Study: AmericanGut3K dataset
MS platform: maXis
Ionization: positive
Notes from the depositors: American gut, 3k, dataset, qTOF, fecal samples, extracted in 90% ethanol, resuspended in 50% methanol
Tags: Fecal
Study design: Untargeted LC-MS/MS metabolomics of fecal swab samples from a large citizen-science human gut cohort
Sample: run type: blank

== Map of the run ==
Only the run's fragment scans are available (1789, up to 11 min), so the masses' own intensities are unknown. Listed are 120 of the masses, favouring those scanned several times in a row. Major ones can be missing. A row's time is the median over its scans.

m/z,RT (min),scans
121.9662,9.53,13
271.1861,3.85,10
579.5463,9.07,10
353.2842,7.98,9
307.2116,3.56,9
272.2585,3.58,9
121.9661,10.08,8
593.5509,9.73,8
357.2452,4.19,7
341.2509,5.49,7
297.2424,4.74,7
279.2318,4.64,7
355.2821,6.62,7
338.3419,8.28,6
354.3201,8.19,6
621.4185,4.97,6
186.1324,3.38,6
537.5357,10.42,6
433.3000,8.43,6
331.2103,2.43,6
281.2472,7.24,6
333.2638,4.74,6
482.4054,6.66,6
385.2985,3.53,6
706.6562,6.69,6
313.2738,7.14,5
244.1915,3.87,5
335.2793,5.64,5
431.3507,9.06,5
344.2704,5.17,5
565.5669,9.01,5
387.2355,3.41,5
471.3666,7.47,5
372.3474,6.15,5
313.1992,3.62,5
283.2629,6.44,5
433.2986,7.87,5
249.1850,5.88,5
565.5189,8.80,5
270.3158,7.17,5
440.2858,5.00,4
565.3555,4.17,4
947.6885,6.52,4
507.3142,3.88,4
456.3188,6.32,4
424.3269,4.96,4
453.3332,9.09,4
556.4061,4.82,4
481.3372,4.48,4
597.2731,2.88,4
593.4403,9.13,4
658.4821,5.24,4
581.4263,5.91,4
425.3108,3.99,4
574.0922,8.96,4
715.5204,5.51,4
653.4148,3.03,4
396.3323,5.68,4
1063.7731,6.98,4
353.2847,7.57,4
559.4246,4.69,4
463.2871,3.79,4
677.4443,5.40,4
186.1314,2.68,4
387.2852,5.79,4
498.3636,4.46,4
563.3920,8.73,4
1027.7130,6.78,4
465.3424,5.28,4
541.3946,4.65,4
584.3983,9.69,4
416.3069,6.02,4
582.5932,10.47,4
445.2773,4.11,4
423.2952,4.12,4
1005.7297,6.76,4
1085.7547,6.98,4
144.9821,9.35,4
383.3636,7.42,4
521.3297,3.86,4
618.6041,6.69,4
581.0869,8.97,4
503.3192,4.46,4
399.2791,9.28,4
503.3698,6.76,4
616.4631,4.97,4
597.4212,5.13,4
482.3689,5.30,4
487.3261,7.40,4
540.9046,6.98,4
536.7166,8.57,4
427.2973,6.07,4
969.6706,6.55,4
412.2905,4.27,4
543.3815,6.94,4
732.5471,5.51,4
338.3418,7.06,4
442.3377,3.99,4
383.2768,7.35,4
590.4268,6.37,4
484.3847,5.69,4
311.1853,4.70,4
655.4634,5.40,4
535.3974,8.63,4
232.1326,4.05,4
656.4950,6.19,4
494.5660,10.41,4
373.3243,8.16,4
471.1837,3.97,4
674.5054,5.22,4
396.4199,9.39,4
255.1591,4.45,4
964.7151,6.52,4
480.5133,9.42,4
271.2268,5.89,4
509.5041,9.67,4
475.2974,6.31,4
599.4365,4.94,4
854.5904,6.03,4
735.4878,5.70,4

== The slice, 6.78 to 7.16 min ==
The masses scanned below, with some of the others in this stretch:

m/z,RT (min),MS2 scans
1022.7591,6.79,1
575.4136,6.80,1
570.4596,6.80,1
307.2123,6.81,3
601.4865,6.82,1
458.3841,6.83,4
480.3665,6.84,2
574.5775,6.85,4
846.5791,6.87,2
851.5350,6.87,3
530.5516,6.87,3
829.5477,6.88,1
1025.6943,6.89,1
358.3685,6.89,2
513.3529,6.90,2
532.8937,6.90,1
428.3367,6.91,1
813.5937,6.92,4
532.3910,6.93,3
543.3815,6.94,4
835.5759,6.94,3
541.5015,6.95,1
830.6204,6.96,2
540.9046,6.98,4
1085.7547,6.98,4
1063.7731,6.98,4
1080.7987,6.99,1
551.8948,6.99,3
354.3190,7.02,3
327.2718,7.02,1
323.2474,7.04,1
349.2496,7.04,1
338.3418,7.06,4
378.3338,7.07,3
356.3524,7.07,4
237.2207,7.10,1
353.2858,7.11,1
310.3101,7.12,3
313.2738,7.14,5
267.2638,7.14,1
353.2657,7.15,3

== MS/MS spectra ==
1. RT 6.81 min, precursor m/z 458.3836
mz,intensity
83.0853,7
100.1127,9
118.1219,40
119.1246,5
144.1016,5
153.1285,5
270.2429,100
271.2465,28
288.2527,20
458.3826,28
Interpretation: C26H52NO5+; most likely C26H51NO5 as [M+H]+. No structure assigned.
Peak formulas, by exact mass: m/z 83.0853 C6H11+; m/z 100.1127 C6H14N+; m/z 118.1219 C6H16NO+; m/z 144.1016 C7H14NO2+; m/z 270.2429 C16H32NO2+; m/z 288.2527 C16H34NO3+; m/z 458.3826 C26H52NO5+ precursor

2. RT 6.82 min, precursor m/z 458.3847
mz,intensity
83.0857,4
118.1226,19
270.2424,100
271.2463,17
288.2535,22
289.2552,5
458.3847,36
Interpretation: C26H52NO5+; most likely C26H51NO5 as [M+H]+. No structure assigned.
Peak formulas, by exact mass: m/z 83.0857 C6H11+; m/z 118.1226 C6H16NO+; m/z 270.2424 C16H32NO2+; m/z 288.2535 C16H34NO3+; m/z 458.3847 C26H52NO5+ precursor

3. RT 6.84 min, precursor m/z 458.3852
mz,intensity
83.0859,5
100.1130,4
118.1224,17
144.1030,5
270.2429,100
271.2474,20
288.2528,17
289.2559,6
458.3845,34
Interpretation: C26H52NO5+; most likely C26H51NO5 as [M+H]+. No structure assigned. Class: Fatty Acyls.
Peak formulas, by exact mass: m/z 83.0859 C6H11+; m/z 118.1224 C6H16NO+; m/z 270.2429 C16H32NO2+; m/z 288.2528 C16H34NO3+; m/z 458.3845 C26H52NO5+ precursor

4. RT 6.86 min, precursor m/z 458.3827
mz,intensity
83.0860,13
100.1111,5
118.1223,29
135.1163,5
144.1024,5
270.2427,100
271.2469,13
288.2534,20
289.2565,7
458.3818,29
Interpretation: C26H52NO5+; most likely C26H51NO5 as [M+H]+. No structure assigned. Class: Fatty Acyls.
Peak formulas, by exact mass: m/z 83.0860 C6H11+; m/z 100.1111 C6H14N+; m/z 118.1223 C6H16NO+; m/z 135.1163 C10H15+; m/z 144.1024 C7H14NO2+; m/z 270.2427 C16H32NO2+; m/z 288.2534 C16H34NO3+; m/z 458.3818 C26H52NO5+ precursor

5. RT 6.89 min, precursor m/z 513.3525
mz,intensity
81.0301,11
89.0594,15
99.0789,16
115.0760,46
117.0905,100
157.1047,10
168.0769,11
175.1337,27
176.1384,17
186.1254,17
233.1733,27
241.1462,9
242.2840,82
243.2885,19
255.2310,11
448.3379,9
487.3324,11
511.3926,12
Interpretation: Low-mass fragments fit 115.0760 C6H11O2+, 89.0594 C4H9O2+. Often a marker: 89.0594 (polyethylene glycol unit); isomers are possible.

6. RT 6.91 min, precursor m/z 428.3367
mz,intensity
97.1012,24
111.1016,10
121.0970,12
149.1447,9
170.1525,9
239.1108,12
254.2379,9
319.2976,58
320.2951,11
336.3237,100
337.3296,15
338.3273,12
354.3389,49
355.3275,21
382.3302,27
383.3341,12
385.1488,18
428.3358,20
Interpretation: Tentative composition C24H46NO5+.
Peak formulas, by exact mass: m/z 97.1012 C7H13+; m/z 170.1525 C10H20NO+; m/z 319.2976 C22H39O+; m/z 320.2951 C21H38NO+; m/z 336.3237 C22H42NO+; m/z 382.3302 C23H44NO3+; m/z 428.3358 C24H46NO5+ precursor

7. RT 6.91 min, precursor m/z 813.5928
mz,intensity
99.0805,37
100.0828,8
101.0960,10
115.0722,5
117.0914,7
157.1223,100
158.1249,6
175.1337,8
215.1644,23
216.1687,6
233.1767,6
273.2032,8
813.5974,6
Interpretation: Low-mass fragments fit 157.1223 C9H17O2+, 117.0914 C6H13O2+, 99.0805 C6H11O+.

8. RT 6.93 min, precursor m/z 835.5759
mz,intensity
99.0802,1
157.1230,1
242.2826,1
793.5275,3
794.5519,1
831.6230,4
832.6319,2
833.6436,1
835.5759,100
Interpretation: Losses from the precursor: C3H6 to 793.5275. Low-mass fragments fit 157.1230 C9H17O2+.

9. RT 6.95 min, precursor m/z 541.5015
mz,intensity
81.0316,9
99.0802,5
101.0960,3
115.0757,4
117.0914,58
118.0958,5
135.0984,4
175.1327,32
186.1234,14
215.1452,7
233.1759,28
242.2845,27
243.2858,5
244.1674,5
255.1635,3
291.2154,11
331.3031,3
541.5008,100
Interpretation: Low-mass fragments fit 117.0914 C6H13O2+, 115.0757 C6H11O2+.

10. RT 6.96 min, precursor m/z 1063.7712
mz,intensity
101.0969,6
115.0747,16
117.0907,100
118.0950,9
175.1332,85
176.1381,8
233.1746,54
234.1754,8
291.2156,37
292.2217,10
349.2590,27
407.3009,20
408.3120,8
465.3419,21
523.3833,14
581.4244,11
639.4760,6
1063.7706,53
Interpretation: C54H111O19+; most likely C54H110O19 as [M+H]+. No structure assigned. Class: Organooxygen compounds.
Possible structures for C54H110O19 [M+H]+ (probability): 24% CC(O)COC(C)COC(C)COC(C)COC(C)COC(C)COC(C)COC(C)COC(C)COC(C)COC(C)COC(C)COC(C)COC(C)COC(C)COC(C)COC(C)COC(C)CO; 76% none of these
Peak formulas, by exact mass: m/z 101.0969 C6H13O+; m/z 115.0747 C6H11O2+; m/z 117.0907 C6H13O2+; m/z 175.1332 C9H19O3+; m/z 233.1746 C12H25O4+; m/z 291.2156 C15H31O5+; m/z 349.2590 C18H37O6+; m/z 407.3009 C21H43O7+; m/z 465.3419 C24H49O8+; m/z 1063.7706 C54H111O19+ precursor

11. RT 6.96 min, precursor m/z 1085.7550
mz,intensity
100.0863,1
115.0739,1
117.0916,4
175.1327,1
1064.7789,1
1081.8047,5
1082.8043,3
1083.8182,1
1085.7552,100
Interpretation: Appears at about the same time as scan 10, and together they fit one molecule, C54H110O19, as [M+H]+ there and [M+Na]+ here. The ion is then C54H110NaO19+.

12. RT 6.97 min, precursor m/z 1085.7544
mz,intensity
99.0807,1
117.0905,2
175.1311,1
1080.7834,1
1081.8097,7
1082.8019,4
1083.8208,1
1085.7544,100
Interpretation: Appears at about the same time as scan 10, and together they fit one molecule, C54H110O19, as [M+H]+ there and [M+Na]+ here. That would make the ion C54H110NaO19+.

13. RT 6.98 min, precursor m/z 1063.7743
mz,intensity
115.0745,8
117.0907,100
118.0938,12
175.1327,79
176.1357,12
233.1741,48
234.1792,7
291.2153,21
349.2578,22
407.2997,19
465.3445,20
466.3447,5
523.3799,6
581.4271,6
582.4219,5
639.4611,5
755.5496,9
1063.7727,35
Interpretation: [M+H]+ of C54H110O19; a weak lead is CC(O)COC(C)COC(C)COC(C)COC(C)COC(C)COC(C)COC(C)COC(C)COC(C)COC(C)COC(C)COC(C)COC(C)COC(C)COC(C)COC(C)COC(C)CO or something close to it. Class: Organooxygen compounds.
Possible structures for C54H110O19 [M+H]+ (probability): 24% CC(O)COC(C)COC(C)COC(C)COC(C)COC(C)COC(C)COC(C)COC(C)COC(C)COC(C)COC(C)COC(C)COC(C)COC(C)COC(C)COC(C)COC(C)CO; 76% none of these
Peak formulas, by exact mass: m/z 115.0745 C6H11O2+; m/z 117.0907 C6H13O2+; m/z 175.1327 C9H19O3+; m/z 233.1741 C12H25O4+; m/z 291.2153 C15H31O5+; m/z 349.2578 C18H37O6+; m/z 407.2997 C21H43O7+; m/z 755.5496 C39H79O13+; m/z 1063.7727 C54H111O19+ precursor

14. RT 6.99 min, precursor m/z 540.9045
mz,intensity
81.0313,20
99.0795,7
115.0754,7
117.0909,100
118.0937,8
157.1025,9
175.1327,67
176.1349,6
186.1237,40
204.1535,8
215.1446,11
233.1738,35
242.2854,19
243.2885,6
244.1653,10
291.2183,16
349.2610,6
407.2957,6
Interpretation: Low-mass fragments fit 115.0754 C6H11O2+.

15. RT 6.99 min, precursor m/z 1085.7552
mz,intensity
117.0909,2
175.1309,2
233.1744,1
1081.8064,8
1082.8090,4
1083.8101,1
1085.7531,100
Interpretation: Appears at about the same time as scan 13, and the two masses fit one molecule, C54H110O19, as [M+H]+ there and [M+Na]+ here. The ion is then C54H110NaO19+.

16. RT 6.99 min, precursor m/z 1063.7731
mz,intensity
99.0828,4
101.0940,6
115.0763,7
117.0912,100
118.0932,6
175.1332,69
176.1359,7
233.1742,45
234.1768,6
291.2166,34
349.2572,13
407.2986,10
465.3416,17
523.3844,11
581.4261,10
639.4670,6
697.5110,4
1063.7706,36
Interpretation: [M+H]+ of C54H110O19; a weak lead is CC(O)COC(C)COC(C)COC(C)COC(C)COC(C)COC(C)COC(C)COC(C)COC(C)COC(C)COC(C)COC(C)COC(C)COC(C)COC(C)COC(C)COC(C)CO or something close to it. Class: Organooxygen compounds.
Possible structures for C54H110O19 [M+H]+ (probability): 24% CC(O)COC(C)COC(C)COC(C)COC(C)COC(C)COC(C)COC(C)COC(C)COC(C)COC(C)COC(C)COC(C)COC(C)COC(C)COC(C)COC(C)COC(C)CO; 76% none of these
Peak formulas, by exact mass: m/z 117.0912 C6H13O2+; m/z 175.1332 C9H19O3+; m/z 233.1742 C12H25O4+; m/z 291.2166 C15H31O5+; m/z 349.2572 C18H37O6+; m/z 407.2986 C21H43O7+; m/z 465.3416 C24H49O8+; m/z 639.4670 C33H67O11+; m/z 697.5110 C36H73O12+; m/z 1063.7706 C54H111O19+ precursor

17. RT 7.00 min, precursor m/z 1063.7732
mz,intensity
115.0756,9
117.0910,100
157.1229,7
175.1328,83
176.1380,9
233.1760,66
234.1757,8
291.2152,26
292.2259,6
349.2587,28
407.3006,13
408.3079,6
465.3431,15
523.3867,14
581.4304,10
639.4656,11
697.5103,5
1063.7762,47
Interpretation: C54H111O19+; most likely C54H110O19 as [M+H]+. No structure assigned. Class: Organooxygen compounds.
Possible structures for C54H110O19 [M+H]+ (probability): 24% CC(O)COC(C)COC(C)COC(C)COC(C)COC(C)COC(C)COC(C)COC(C)COC(C)COC(C)COC(C)COC(C)COC(C)COC(C)COC(C)COC(C)COC(C)CO; 76% none of these
Peak formulas, by exact mass: m/z 115.0756 C6H11O2+; m/z 117.0910 C6H13O2+; m/z 157.1229 C9H17O2+; m/z 175.1328 C9H19O3+; m/z 291.2152 C15H31O5+; m/z 349.2587 C18H37O6+; m/z 407.3006 C21H43O7+; m/z 465.3431 C24H49O8+; m/z 639.4656 C33H67O11+; m/z 697.5103 C36H73O12+; m/z 1063.7762 C54H111O19+ precursor

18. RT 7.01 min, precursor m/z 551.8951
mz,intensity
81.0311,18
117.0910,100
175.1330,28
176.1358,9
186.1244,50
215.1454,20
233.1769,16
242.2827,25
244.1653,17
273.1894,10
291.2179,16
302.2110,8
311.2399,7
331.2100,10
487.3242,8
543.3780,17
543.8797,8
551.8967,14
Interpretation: Low-mass fragments fit 117.0910 C6H13O2+.

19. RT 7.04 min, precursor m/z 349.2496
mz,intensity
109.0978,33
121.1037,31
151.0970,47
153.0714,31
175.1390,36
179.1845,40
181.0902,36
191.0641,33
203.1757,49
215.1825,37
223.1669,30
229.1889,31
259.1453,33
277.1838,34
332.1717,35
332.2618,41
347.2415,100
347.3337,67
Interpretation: Not annotated.

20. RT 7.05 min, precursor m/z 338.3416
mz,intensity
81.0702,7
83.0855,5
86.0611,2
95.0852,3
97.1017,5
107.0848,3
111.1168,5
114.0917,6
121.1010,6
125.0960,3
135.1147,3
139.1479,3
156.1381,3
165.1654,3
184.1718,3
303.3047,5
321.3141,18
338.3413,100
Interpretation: A weak lead: FA 22:1 amide, C22H43NO, [M+H]+.
Peak formulas, by exact mass: m/z 81.0702 C6H9+; m/z 83.0855 C6H11+; m/z 95.0852 C7H11+; m/z 97.1017 C7H13+; m/z 107.0848 C8H11+; m/z 111.1168 C8H15+; m/z 114.0917 C6H12NO+; m/z 121.1010 C9H13+; m/z 125.0960 C8H13O+; m/z 139.1479 C10H19+; m/z 156.1381 C9H18NO+; m/z 303.3047 C22H39+; m/z 321.3141 C22H41O+; m/z 338.3413 C22H44NO+ precursor

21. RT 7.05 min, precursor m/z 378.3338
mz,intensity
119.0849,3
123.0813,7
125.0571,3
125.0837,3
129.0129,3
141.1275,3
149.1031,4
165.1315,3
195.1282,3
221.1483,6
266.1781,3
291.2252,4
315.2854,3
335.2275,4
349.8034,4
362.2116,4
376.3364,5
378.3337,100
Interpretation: Tentative composition C24H44NO2+. This scan alone may not settle the call.

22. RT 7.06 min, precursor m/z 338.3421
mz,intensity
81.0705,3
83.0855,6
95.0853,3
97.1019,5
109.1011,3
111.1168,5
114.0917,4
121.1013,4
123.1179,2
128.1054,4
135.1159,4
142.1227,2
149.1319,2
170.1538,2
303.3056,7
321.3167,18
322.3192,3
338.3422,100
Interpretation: A weak lead: FA 22:1 amide, C22H43NO, [M+H]+.
Peak formulas, by exact mass: m/z 81.0705 C6H9+; m/z 83.0855 C6H11+; m/z 95.0853 C7H11+; m/z 97.1019 C7H13+; m/z 109.1011 C8H13+; m/z 111.1168 C8H15+; m/z 114.0917 C6H12NO+; m/z 121.1013 C9H13+; m/z 135.1159 C10H15+; m/z 142.1227 C8H16NO+; m/z 149.1319 C11H17+; m/z 170.1538 C10H20NO+; m/z 303.3056 C22H39+; m/z 338.3422 C22H44NO+ precursor

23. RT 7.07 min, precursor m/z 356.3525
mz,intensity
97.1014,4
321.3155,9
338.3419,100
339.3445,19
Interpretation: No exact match. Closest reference: SPB 18:0;O ([M+H]+ 286.3104), shifted by +70.0419 (+C4H6O). That gives C22H45NO2 ([M+H]+). The formula is firmer than the structure.
Peak formulas, by exact mass: m/z 97.1014 C7H13+; m/z 338.3419 C22H44NO+

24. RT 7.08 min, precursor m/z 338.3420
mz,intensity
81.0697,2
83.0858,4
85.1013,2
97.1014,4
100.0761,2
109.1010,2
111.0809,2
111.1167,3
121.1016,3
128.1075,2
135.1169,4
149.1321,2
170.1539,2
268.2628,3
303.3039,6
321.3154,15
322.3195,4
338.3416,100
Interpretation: Elutes with scan 23, and the two masses fit one molecule, C22H45NO2, as [M+H]+ there and [M+H-H2O]+ here. Without that clue: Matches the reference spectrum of FA 22:1 amide: C22H43NO, ion [M+H]+. Belongs to fatty acid amide.
Peak formulas, by exact mass: m/z 81.0697 C6H9+; m/z 83.0858 C6H11+; m/z 85.1013 C6H13+; m/z 97.1014 C7H13+; m/z 100.0761 C5H10NO+; m/z 109.1010 C8H13+; m/z 111.0809 C7H11O+; m/z 111.1167 C8H15+; m/z 121.1016 C9H13+; m/z 128.1075 C7H14NO+; m/z 135.1169 C10H15+; m/z 149.1321 C11H17+; m/z 170.1539 C10H20NO+; m/z 268.2628 C17H34NO+; m/z 303.3039 C22H39+; m/z 321.3154 C22H41O+; m/z 338.3416 C22H44NO+ precursor

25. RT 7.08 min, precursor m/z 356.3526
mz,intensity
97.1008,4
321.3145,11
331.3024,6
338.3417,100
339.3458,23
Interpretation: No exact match. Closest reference: SPB 18:0;O ([M+H]+ 286.3104), shifted by +70.0419 (+C4H6O). So [M+H]+ of C22H45NO2. The scaffold is a hypothesis.
Peak formulas, by exact mass: m/z 97.1008 C7H13+; m/z 338.3417 C22H44NO+

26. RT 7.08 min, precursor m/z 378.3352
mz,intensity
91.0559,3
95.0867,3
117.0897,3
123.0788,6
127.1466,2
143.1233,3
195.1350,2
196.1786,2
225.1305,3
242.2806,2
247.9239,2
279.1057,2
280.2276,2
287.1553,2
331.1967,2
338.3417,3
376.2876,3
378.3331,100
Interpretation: Elutes with scan 23, and the two masses fit one molecule, C22H45NO2, as [M+H]+ there and [M+Na]+ here. Without that clue: Tentative composition C24H44NO2+. This scan alone may not settle the call.

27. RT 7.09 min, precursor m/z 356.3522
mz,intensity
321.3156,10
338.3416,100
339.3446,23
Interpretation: C22H46NO2+; most likely C22H45NO2 as [M+H]+. No structure assigned. Class: Fatty Acyls.
Peak formulas, by exact mass: m/z 321.3156 C22H41O+; m/z 338.3416 C22H44NO+

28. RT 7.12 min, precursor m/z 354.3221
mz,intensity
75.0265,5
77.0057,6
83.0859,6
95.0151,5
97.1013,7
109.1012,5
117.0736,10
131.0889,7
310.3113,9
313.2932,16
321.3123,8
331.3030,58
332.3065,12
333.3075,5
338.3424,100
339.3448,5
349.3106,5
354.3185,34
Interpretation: Low-mass fragments fit 109.1012 C8H13+, 97.1013 C7H13+, 83.0859 C6H11+.

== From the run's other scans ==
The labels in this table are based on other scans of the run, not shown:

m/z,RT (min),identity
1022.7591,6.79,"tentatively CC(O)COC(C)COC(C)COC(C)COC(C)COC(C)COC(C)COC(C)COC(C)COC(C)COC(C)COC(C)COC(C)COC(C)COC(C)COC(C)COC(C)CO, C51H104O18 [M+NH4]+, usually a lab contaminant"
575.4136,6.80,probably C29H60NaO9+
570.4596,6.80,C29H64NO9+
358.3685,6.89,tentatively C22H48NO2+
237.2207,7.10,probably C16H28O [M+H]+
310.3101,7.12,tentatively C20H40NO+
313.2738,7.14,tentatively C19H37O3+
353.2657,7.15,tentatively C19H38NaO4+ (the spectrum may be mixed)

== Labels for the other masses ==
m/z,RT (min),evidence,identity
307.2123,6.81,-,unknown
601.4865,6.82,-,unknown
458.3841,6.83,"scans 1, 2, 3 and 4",probably C26H51NO5 [M+H]+
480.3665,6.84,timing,probably [M+Na]+ of the molecule that gives 458.3841 (C26H51NO5)
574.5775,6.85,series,"likely a PEG-type polymer or detergent, in a series 44.026 Da apart in neutral mass"
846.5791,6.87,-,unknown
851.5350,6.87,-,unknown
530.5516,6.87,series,"likely a PEG-type polymer or detergent, in a series 44.026 Da apart in neutral mass"
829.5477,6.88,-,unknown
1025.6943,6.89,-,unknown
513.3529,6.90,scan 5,unknown
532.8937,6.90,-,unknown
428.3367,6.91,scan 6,tentatively C24H46NO5+
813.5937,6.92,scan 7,unknown
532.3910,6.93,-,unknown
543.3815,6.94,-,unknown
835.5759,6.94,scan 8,unknown
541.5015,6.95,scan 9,unknown
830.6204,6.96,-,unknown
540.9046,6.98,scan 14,unknown
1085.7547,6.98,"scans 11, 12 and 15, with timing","probably [M+Na]+ of the molecule that gives 1063.7731 (C54H110O19), usually a lab contaminant"
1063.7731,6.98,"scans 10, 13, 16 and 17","tentatively CC(O)COC(C)COC(C)COC(C)COC(C)COC(C)COC(C)COC(C)COC(C)COC(C)COC(C)COC(C)COC(C)COC(C)COC(C)COC(C)COC(C)COC(C)CO or an isomer, C54H110O19 [M+H]+, usually a lab contaminant"
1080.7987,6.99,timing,"probably [M+NH4]+ of the molecule that gives 1063.7731 (C54H110O19), usually a lab contaminant"
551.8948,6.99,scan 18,unknown
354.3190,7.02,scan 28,unknown
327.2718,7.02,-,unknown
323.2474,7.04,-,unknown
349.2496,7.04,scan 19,unknown
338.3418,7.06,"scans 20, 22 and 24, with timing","putatively FA 22:1 amide, C22H43NO [M+H]+, usually a lab contaminant, though it may just be [M+H-H2O]+ of the molecule that gives 356.3524 (C22H45NO2)"
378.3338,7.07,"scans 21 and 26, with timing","tentatively C24H44NO2+, though it may just be [M+Na]+ of the molecule that gives 356.3524 (C22H45NO2)"
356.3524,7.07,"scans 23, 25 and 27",probably C22H45NO2 [M+H]+
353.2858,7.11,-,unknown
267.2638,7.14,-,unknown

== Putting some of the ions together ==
- At 6.83 min, 2 masses probably come from one molecule, C26H51NO5: 458.3841 [M+H]+ and 480.3665 [M+Na]+.
- At 6.98 min, 3 masses probably come from one molecule, tentatively CC(O)COC(C)COC(C)COC(C)COC(C)COC(C)COC(C)COC(C)COC(C)COC(C)COC(C)COC(C)COC(C)COC(C)COC(C)COC(C)COC(C)COC(C)CO or an isomer (C54H110O19), usually a lab contaminant: 1063.7731 [M+H]+, 1085.7547 [M+Na]+ and 1080.7987 [M+NH4]+.